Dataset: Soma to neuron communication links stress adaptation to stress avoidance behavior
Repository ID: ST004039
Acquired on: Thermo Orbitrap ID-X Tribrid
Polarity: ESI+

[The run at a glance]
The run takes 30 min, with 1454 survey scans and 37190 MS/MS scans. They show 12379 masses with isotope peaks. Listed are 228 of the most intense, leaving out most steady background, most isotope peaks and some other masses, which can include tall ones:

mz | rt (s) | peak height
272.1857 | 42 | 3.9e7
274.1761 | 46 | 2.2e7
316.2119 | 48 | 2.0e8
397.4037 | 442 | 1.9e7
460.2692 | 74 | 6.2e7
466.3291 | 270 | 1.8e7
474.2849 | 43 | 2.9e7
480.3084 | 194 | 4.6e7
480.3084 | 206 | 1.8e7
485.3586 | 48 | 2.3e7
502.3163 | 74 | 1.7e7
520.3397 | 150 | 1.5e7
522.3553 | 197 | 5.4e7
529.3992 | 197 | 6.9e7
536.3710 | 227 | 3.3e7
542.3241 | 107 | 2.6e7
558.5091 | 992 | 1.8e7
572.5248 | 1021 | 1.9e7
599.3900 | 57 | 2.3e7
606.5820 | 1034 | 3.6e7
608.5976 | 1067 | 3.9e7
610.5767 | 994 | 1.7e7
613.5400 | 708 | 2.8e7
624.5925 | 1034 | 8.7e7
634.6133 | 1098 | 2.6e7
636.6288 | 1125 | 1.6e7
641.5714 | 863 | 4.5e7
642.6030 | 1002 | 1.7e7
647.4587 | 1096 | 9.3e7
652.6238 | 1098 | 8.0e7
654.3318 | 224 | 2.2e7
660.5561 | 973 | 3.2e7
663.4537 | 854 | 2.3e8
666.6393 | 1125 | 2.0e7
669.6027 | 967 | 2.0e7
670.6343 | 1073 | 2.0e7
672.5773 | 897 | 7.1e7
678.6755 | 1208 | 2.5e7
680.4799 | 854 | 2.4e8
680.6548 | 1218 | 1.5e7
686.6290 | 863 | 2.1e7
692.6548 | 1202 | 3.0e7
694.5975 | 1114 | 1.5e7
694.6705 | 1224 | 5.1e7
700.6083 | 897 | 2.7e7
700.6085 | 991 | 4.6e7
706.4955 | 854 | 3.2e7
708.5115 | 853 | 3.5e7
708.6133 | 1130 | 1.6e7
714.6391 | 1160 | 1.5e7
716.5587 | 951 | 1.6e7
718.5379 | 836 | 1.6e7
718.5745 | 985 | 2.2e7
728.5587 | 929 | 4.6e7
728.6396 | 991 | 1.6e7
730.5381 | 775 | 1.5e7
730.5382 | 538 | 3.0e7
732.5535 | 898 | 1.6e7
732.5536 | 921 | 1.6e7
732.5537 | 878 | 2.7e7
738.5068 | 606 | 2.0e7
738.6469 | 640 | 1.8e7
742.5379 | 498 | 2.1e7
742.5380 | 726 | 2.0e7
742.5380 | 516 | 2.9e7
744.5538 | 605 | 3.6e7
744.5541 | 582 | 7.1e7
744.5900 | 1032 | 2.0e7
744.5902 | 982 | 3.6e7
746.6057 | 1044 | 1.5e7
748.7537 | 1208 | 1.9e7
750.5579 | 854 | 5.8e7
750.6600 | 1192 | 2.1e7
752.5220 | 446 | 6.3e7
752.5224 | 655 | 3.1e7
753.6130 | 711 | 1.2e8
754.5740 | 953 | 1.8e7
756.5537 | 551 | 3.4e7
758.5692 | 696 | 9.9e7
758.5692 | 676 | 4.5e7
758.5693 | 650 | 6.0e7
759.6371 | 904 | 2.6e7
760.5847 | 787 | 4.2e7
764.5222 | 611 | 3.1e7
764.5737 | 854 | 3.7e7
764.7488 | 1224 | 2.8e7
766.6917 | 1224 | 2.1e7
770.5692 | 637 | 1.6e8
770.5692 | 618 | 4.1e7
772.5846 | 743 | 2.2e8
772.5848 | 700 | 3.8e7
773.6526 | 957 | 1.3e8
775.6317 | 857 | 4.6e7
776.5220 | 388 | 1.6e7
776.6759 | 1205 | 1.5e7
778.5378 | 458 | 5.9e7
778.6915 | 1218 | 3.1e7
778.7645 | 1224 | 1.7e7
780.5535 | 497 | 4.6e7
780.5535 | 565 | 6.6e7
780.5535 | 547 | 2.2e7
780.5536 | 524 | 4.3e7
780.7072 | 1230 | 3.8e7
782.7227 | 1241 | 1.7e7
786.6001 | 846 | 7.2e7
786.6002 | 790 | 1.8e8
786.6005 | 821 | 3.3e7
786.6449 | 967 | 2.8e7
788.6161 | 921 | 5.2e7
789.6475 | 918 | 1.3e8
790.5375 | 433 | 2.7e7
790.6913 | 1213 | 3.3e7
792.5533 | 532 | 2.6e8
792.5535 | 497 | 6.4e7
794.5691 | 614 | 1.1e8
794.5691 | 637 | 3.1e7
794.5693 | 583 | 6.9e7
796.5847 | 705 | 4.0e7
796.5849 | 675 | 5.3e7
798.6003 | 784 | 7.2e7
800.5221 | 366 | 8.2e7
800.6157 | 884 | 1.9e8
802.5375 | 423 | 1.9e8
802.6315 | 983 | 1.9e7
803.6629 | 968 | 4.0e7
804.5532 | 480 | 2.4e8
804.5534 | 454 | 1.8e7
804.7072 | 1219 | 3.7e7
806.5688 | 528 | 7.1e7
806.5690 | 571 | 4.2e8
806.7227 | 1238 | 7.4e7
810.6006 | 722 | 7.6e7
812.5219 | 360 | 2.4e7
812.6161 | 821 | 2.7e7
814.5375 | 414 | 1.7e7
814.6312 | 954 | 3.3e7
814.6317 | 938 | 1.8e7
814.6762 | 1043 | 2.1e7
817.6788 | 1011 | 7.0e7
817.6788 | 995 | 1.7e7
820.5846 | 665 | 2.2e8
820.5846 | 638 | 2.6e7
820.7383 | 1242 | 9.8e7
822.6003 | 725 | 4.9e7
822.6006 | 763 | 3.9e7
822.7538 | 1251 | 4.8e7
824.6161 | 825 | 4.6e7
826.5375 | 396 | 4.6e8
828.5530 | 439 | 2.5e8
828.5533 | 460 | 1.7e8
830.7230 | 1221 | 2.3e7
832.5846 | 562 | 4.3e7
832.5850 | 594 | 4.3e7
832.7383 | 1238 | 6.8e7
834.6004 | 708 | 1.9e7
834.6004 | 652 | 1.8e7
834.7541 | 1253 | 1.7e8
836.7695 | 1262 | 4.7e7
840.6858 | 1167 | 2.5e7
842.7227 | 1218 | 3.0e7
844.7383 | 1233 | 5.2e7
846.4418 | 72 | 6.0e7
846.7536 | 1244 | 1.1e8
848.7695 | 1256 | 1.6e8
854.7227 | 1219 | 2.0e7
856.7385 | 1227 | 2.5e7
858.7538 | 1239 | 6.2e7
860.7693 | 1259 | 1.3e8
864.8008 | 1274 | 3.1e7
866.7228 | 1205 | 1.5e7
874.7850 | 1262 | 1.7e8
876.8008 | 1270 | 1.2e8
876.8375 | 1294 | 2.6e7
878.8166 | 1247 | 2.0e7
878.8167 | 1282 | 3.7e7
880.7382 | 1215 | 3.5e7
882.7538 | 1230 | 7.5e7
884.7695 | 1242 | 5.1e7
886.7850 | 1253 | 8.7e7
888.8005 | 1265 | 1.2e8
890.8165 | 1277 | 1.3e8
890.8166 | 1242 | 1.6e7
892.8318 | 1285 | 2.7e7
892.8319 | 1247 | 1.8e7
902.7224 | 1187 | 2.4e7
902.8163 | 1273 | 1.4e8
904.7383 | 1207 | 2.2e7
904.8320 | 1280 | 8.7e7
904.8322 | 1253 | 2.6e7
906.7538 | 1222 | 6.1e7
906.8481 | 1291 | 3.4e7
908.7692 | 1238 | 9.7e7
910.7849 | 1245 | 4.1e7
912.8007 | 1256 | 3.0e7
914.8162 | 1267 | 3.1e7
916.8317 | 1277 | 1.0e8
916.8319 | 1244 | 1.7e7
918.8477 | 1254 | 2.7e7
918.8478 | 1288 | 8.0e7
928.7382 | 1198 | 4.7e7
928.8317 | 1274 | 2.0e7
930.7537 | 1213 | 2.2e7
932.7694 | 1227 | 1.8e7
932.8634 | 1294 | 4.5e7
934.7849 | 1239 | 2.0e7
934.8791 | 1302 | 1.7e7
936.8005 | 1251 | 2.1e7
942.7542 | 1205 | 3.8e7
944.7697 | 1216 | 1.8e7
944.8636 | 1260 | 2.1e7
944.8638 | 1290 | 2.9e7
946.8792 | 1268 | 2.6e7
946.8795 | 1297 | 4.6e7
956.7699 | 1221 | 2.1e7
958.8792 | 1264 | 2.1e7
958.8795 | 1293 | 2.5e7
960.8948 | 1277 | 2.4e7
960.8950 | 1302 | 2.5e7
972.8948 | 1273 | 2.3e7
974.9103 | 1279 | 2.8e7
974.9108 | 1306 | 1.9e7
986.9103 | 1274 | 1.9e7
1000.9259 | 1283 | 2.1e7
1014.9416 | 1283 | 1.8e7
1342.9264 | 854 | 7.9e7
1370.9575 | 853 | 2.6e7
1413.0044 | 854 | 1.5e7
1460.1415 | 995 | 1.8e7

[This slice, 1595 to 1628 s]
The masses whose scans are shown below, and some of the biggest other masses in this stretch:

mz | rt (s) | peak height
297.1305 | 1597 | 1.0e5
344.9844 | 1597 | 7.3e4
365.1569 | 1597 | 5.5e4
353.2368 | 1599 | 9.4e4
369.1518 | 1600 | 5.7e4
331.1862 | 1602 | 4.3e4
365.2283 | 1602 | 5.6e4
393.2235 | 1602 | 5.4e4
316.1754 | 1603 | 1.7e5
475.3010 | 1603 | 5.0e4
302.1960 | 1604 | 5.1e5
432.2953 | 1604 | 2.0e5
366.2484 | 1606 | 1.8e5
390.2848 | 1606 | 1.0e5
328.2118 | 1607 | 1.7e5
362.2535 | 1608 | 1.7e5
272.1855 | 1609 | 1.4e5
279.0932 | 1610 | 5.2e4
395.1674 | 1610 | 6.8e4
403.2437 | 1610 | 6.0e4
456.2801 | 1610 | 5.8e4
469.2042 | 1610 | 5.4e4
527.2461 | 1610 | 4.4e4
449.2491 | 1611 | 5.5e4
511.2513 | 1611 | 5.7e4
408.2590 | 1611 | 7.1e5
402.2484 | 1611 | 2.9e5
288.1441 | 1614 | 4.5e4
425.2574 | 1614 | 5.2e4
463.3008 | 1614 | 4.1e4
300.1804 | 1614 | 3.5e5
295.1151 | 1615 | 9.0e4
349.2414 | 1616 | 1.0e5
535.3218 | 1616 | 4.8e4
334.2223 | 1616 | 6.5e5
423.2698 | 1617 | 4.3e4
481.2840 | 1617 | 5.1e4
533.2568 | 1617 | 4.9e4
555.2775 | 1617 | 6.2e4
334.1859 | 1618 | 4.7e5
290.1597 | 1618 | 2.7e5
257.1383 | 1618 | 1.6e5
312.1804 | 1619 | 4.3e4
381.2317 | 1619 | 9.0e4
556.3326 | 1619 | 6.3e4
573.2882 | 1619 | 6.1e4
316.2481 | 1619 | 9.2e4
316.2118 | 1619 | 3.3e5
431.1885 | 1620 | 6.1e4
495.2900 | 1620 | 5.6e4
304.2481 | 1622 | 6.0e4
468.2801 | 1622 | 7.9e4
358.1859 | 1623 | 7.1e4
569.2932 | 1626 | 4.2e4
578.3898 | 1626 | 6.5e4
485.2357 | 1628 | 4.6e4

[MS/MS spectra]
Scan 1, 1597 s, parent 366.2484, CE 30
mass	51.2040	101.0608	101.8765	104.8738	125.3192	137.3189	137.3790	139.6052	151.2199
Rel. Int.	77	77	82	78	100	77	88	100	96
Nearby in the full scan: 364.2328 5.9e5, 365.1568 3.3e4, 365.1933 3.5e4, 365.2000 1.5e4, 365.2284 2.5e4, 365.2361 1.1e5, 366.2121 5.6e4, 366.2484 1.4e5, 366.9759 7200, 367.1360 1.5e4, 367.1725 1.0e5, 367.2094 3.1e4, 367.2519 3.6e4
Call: Best ion formula, uncertain: C17H36NO7+. This ion alone may not settle the call. Much of the strong signal is not assigned to this ion.

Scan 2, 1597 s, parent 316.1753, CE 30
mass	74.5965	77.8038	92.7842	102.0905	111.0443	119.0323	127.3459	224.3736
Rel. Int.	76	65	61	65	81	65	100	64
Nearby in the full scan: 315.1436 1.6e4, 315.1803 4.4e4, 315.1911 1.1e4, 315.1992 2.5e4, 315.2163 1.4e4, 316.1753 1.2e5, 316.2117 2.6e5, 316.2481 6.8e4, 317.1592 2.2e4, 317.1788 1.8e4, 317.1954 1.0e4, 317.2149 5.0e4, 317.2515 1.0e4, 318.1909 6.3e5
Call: Best ion formula, uncertain: C15H26NO6+. A better scan would help confirm this. Much of the strong signal is not assigned to this ion. The spectrum may be mixed.

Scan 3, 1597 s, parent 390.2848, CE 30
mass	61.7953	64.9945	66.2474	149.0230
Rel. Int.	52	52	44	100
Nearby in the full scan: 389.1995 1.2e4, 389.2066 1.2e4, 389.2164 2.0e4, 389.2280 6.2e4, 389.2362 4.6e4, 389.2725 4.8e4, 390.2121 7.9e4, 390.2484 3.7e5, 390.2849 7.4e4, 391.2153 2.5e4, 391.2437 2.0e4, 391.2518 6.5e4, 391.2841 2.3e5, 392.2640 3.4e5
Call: Best ion formula, uncertain: C20H40NO6+. This ion alone may not settle the call. Much of the strong signal is not assigned to this ion. The spectrum may be mixed.

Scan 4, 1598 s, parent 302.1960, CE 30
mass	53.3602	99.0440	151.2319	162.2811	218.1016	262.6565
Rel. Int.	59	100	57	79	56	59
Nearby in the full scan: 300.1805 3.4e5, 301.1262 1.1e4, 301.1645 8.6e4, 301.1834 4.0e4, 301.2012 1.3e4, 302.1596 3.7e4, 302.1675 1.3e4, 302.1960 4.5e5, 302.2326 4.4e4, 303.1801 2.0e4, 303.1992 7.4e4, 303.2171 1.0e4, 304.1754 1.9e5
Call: The ion is C15H28NO5+. A better scan would help confirm this. Much of the strong signal is not assigned to this ion.

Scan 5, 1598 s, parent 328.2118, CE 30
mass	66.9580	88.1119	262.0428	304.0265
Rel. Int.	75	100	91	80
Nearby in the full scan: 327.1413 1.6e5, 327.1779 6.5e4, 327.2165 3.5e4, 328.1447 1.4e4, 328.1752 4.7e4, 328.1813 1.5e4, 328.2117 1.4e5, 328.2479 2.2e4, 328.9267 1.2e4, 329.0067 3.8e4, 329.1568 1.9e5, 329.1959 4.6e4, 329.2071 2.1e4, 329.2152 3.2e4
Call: Best ion formula, uncertain: C17H30NO5+. A better scan would help confirm this. Much of the strong signal is not assigned to this ion. The spectrum may be mixed.

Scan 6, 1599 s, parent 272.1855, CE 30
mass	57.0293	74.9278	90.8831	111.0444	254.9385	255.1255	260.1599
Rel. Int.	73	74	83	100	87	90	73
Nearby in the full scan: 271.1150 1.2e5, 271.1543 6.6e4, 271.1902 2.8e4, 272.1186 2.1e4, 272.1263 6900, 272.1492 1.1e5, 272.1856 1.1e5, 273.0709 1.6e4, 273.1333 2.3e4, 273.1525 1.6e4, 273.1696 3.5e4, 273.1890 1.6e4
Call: Best ion formula, uncertain: C14H26NO4+. Much of the strong signal is not assigned to this ion. The spectrum may be mixed.

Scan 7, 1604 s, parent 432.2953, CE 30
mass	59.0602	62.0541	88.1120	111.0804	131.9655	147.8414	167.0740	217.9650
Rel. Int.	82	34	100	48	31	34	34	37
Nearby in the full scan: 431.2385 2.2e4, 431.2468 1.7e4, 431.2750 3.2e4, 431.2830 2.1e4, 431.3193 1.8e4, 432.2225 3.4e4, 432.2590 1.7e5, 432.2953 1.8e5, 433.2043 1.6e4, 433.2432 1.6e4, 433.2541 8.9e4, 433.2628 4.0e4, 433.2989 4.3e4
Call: Best ion formula, uncertain: C22H42NO7+. A better scan would help confirm this. Much of the strong signal is not assigned to this ion. The spectrum may be mixed.

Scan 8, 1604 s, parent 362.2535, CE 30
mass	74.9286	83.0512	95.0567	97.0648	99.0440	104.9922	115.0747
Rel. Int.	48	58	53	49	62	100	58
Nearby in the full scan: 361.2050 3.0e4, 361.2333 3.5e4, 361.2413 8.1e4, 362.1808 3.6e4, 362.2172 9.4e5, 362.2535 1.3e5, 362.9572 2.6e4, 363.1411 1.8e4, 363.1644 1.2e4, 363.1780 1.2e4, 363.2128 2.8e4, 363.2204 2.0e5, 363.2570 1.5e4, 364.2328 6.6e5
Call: The ion is C18H36NO6+. A better scan would help confirm this. The spectrum may be mixed.

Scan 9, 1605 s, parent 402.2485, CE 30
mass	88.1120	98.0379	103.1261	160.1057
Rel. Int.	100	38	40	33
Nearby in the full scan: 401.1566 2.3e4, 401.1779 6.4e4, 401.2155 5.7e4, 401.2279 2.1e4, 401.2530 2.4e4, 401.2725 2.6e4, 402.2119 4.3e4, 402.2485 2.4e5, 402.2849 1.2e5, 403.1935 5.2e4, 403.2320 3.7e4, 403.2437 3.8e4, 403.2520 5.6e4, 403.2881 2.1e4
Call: Best ion formula, uncertain: C20H36NO7+. This ion alone may not settle the call. Much of the strong signal is not assigned to this ion.

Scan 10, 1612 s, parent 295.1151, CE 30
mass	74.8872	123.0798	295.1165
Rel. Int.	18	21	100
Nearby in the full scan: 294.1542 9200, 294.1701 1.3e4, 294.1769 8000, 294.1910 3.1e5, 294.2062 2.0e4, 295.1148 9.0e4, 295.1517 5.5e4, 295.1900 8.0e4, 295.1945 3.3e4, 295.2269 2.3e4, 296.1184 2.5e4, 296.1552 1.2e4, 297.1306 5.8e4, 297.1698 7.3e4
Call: The ion is C13H20NaO6+. This ion alone may not settle the call.
Peaks: m/z 295.1165 precursor; m/z 123.0798 C8H11O+

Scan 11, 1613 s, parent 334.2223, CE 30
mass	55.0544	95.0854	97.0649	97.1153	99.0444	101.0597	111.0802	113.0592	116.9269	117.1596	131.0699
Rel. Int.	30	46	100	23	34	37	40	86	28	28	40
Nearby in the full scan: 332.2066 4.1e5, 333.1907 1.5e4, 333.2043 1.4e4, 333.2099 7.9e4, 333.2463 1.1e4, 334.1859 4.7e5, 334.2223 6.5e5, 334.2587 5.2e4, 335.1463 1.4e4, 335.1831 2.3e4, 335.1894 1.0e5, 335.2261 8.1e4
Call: Best ion formula, uncertain: C16H32NO6+.
Peaks: m/z 131.0699 C6H11O3+; m/z 113.0592 C6H9O2+; m/z 111.0802 C7H11O+; m/z 101.0597 C5H9O2+; m/z 99.0444 C5H7O2+; m/z 97.0649 C6H9O+; m/z 95.0854 C7H11+; m/z 55.0544 C4H7+

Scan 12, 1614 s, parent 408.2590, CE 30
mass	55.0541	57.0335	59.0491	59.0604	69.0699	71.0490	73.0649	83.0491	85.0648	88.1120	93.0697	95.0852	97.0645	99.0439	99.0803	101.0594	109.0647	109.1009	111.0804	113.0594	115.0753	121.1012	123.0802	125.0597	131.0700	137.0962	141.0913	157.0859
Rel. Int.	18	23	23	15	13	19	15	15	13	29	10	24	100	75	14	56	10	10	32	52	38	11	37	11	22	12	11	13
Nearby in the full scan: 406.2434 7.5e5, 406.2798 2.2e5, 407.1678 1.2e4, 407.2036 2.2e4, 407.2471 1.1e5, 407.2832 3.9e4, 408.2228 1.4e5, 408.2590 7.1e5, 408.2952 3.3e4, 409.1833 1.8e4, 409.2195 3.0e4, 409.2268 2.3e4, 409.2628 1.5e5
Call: The ion is C19H38NO8+.
Peaks: m/z 157.0859 C8H13O3+; m/z 141.0913 C8H13O2+; m/z 137.0962 C9H13O+; m/z 131.0700 C6H11O3+; m/z 125.0597 C7H9O2+; m/z 123.0802 C8H11O+; m/z 121.1012 C9H13+; m/z 115.0753 C6H11O2+; m/z 113.0594 C6H9O2+; m/z 111.0804 C7H11O+; m/z 109.1009 C8H13+; m/z 109.0647 C7H9O+; m/z 101.0594 C5H9O2+; m/z 99.0803 C6H11O+; m/z 99.0439 C5H7O2+; m/z 97.0645 C6H9O+; m/z 95.0852 C7H11+; m/z 93.0697 C7H9+; m/z 85.0648 C5H9O+; m/z 83.0491 C5H7O+; m/z 73.0649 C4H9O+; m/z 71.0490 C4H7O+; m/z 69.0699 C5H9+; m/z 59.0491 C3H7O+; m/z 57.0335 C3H5O+; m/z 55.0541 C4H7+

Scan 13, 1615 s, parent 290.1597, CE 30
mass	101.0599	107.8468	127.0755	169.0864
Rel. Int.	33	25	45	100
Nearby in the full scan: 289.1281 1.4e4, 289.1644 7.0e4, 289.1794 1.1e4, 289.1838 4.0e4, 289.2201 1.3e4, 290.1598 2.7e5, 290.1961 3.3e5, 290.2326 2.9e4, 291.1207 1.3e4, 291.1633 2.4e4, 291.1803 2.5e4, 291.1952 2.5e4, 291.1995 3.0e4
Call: C13H24NO6+; most likely C13H20O6 as [M+NH4]+. No structure assigned.
Peaks: m/z 169.0864 C9H13O3+; m/z 127.0755 C7H11O2+; m/z 101.0599 C5H9O2+

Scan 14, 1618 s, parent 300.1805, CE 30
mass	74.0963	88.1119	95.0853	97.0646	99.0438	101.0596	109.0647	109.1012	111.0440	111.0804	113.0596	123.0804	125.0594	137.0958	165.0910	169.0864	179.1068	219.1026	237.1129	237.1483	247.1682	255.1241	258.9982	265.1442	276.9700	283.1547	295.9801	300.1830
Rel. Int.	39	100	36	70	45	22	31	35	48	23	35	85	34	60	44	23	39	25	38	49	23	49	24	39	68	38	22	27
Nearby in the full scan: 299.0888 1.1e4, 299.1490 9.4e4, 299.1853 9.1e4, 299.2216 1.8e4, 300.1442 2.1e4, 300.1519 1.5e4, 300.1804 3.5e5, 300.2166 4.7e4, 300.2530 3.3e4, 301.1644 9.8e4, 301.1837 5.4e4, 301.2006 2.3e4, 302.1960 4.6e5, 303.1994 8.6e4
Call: The ion is C15H26NO5+.
Peaks: m/z 300.1830 precursor; m/z 237.1483 C14H21O3+ loss of CH5NO2; m/z 179.1068 C11H15O2+; m/z 169.0864 C9H13O3+; m/z 165.0910 C10H13O2+; m/z 137.0958 C9H13O+; m/z 125.0594 C7H9O2+; m/z 123.0804 C8H11O+; m/z 113.0596 C6H9O2+; m/z 111.0804 C7H11O+; m/z 111.0440 C6H7O2+; m/z 109.1012 C8H13+; m/z 109.0647 C7H9O+; m/z 101.0596 C5H9O2+; m/z 99.0438 C5H7O2+; m/z 97.0646 C6H9O+; m/z 95.0853 C7H11+

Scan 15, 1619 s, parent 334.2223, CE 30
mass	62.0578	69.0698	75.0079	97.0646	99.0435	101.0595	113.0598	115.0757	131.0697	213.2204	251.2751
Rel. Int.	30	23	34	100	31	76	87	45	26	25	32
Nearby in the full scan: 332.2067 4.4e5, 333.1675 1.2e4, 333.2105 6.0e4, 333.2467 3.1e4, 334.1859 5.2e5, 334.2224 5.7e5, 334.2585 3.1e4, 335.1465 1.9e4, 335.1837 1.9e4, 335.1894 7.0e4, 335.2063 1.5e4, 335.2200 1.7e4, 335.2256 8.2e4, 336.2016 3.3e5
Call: The ion is C16H32NO6+.
Peaks: m/z 213.2204 C14H29O+; m/z 131.0697 C6H11O3+; m/z 115.0757 C6H11O2+; m/z 113.0598 C6H9O2+; m/z 101.0595 C5H9O2+; m/z 99.0435 C5H7O2+; m/z 97.0646 C6H9O+; m/z 75.0079 C2H3O3+; m/z 69.0698 C5H9+

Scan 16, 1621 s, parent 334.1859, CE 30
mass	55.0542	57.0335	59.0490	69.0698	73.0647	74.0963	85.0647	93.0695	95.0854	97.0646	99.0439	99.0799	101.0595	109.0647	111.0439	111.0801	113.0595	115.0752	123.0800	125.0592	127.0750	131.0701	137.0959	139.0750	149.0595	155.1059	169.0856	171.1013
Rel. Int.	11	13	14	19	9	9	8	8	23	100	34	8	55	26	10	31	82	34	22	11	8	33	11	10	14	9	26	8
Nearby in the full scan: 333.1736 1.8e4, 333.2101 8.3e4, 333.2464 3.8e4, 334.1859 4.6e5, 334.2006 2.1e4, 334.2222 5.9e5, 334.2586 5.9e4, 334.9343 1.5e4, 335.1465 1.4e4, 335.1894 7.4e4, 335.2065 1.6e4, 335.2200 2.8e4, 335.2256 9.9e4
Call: C15H28NO7+; most likely C15H24O7 as [M+NH4]+. No structure assigned.
Peaks: m/z 171.1013 C9H15O3+; m/z 169.0856 C9H13O3+; m/z 155.1059 C9H15O2+; m/z 149.0595 C9H9O2+; m/z 139.0750 C8H11O2+; m/z 137.0959 C9H13O+; m/z 131.0701 C6H11O3+; m/z 127.0750 C7H11O2+; m/z 125.0592 C7H9O2+; m/z 123.0800 C8H11O+; m/z 115.0752 C6H11O2+; m/z 113.0595 C6H9O2+; m/z 111.0801 C7H11O+; m/z 111.0439 C6H7O2+; m/z 109.0647 C7H9O+; m/z 101.0595 C5H9O2+; m/z 99.0799 C6H11O+; m/z 99.0439 C5H7O2+; m/z 97.0646 C6H9O+; m/z 95.0854 C7H11+; m/z 93.0695 C7H9+; m/z 85.0647 C5H9O+; m/z 73.0647 C4H9O+; m/z 69.0698 C5H9+; m/z 59.0490 C3H7O+; m/z 57.0335 C3H5O+; m/z 55.0542 C4H7+

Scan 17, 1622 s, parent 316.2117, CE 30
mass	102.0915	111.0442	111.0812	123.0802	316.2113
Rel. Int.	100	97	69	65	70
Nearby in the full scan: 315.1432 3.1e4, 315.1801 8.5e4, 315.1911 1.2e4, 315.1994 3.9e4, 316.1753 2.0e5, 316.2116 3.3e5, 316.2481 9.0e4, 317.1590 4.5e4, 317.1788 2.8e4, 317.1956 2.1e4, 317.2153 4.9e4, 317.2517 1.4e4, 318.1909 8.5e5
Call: The ion is C16H30NO5+.
Peaks: m/z 316.2113 precursor; m/z 123.0802 C8H11O+; m/z 111.0812 C7H11O+; m/z 111.0442 C6H7O2+; m/z 102.0915 C5H12NO+

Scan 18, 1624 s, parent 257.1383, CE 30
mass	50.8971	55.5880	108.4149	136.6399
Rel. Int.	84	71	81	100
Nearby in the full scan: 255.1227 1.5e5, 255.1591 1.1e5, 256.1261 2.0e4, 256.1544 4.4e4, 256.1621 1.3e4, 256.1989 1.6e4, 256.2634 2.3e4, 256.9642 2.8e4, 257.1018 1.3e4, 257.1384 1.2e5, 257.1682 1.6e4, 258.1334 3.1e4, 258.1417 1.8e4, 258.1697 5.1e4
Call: Best ion formula, uncertain: C13H21O5+. This ion alone may not settle the call. Much of the strong signal is not assigned to this ion.

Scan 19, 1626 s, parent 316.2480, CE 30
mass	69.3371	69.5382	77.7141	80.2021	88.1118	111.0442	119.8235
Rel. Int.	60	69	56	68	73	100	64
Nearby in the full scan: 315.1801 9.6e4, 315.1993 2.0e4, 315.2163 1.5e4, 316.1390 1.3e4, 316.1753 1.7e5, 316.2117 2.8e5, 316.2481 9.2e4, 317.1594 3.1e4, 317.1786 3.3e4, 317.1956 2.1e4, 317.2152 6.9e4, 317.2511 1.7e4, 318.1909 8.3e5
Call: Best ion formula, uncertain: C17H34NO4+. Much of the strong signal is not assigned to this ion. The spectrum may be mixed.

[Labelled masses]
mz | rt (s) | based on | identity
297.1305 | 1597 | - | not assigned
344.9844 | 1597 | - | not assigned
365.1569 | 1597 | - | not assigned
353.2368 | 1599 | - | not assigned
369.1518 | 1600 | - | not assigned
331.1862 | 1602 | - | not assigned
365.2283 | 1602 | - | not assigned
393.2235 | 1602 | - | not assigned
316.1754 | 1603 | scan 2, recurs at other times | tentatively C15H26NO6+ (the spectrum may be mixed) (perhaps background, or a peak's tail)
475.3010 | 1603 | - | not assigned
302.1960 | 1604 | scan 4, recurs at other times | probably C15H28NO5+ (the spectrum may be mixed) (perhaps background, or a peak's tail)
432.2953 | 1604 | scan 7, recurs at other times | tentatively C22H42NO7+ (the spectrum may be mixed) (perhaps background, or a peak's tail)
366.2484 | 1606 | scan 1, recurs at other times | tentatively C17H36NO7+ (the spectrum may be mixed) (perhaps background, or a peak's tail)
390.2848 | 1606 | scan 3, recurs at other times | tentatively C20H40NO6+ (the spectrum may be mixed) (perhaps background, or a peak's tail)
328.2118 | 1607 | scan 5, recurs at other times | tentatively C17H30NO5+ (the spectrum may be mixed) (perhaps background, or a peak's tail)
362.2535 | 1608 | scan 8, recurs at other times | probably C18H36NO6+ (the spectrum may be mixed) (perhaps background, or a peak's tail)
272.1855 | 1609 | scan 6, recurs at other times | tentatively C14H26NO4+ (the spectrum may be mixed) (perhaps background, or a peak's tail)
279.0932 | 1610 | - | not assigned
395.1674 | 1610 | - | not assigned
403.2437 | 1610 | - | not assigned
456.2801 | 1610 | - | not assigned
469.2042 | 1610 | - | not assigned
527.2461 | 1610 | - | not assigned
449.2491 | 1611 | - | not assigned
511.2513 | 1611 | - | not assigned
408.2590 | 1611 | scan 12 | C19H38NO8+
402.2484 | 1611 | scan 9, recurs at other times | tentatively C20H36NO7+ (the spectrum may be mixed) (perhaps background, or a peak's tail)
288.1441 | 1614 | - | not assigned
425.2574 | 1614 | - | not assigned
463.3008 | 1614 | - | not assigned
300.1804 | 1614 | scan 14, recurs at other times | C15H26NO5+ (perhaps background, or a peak's tail)
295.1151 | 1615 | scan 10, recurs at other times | probably C13H20NaO6+ (perhaps background, or a peak's tail)
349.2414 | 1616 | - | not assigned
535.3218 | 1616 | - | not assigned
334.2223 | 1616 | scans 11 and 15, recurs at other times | tentatively C16H32NO6+ (perhaps background, or a peak's tail)
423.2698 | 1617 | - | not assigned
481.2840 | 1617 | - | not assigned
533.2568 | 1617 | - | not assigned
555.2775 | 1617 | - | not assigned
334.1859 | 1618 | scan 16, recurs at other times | probably C15H24O7 [M+NH4]+ (perhaps background, or a peak's tail)
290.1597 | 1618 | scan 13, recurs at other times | probably C13H20O6 [M+NH4]+ (perhaps background, or a peak's tail)
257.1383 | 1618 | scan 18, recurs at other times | tentatively C13H21O5+ (the spectrum may be mixed) (perhaps background, or a peak's tail)
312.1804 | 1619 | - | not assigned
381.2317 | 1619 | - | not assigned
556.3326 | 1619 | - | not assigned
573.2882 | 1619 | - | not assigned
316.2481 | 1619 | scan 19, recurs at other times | tentatively C17H34NO4+ (the spectrum may be mixed) (perhaps background, or a peak's tail)
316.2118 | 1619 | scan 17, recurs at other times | C16H30NO5+ (perhaps background, or a peak's tail)
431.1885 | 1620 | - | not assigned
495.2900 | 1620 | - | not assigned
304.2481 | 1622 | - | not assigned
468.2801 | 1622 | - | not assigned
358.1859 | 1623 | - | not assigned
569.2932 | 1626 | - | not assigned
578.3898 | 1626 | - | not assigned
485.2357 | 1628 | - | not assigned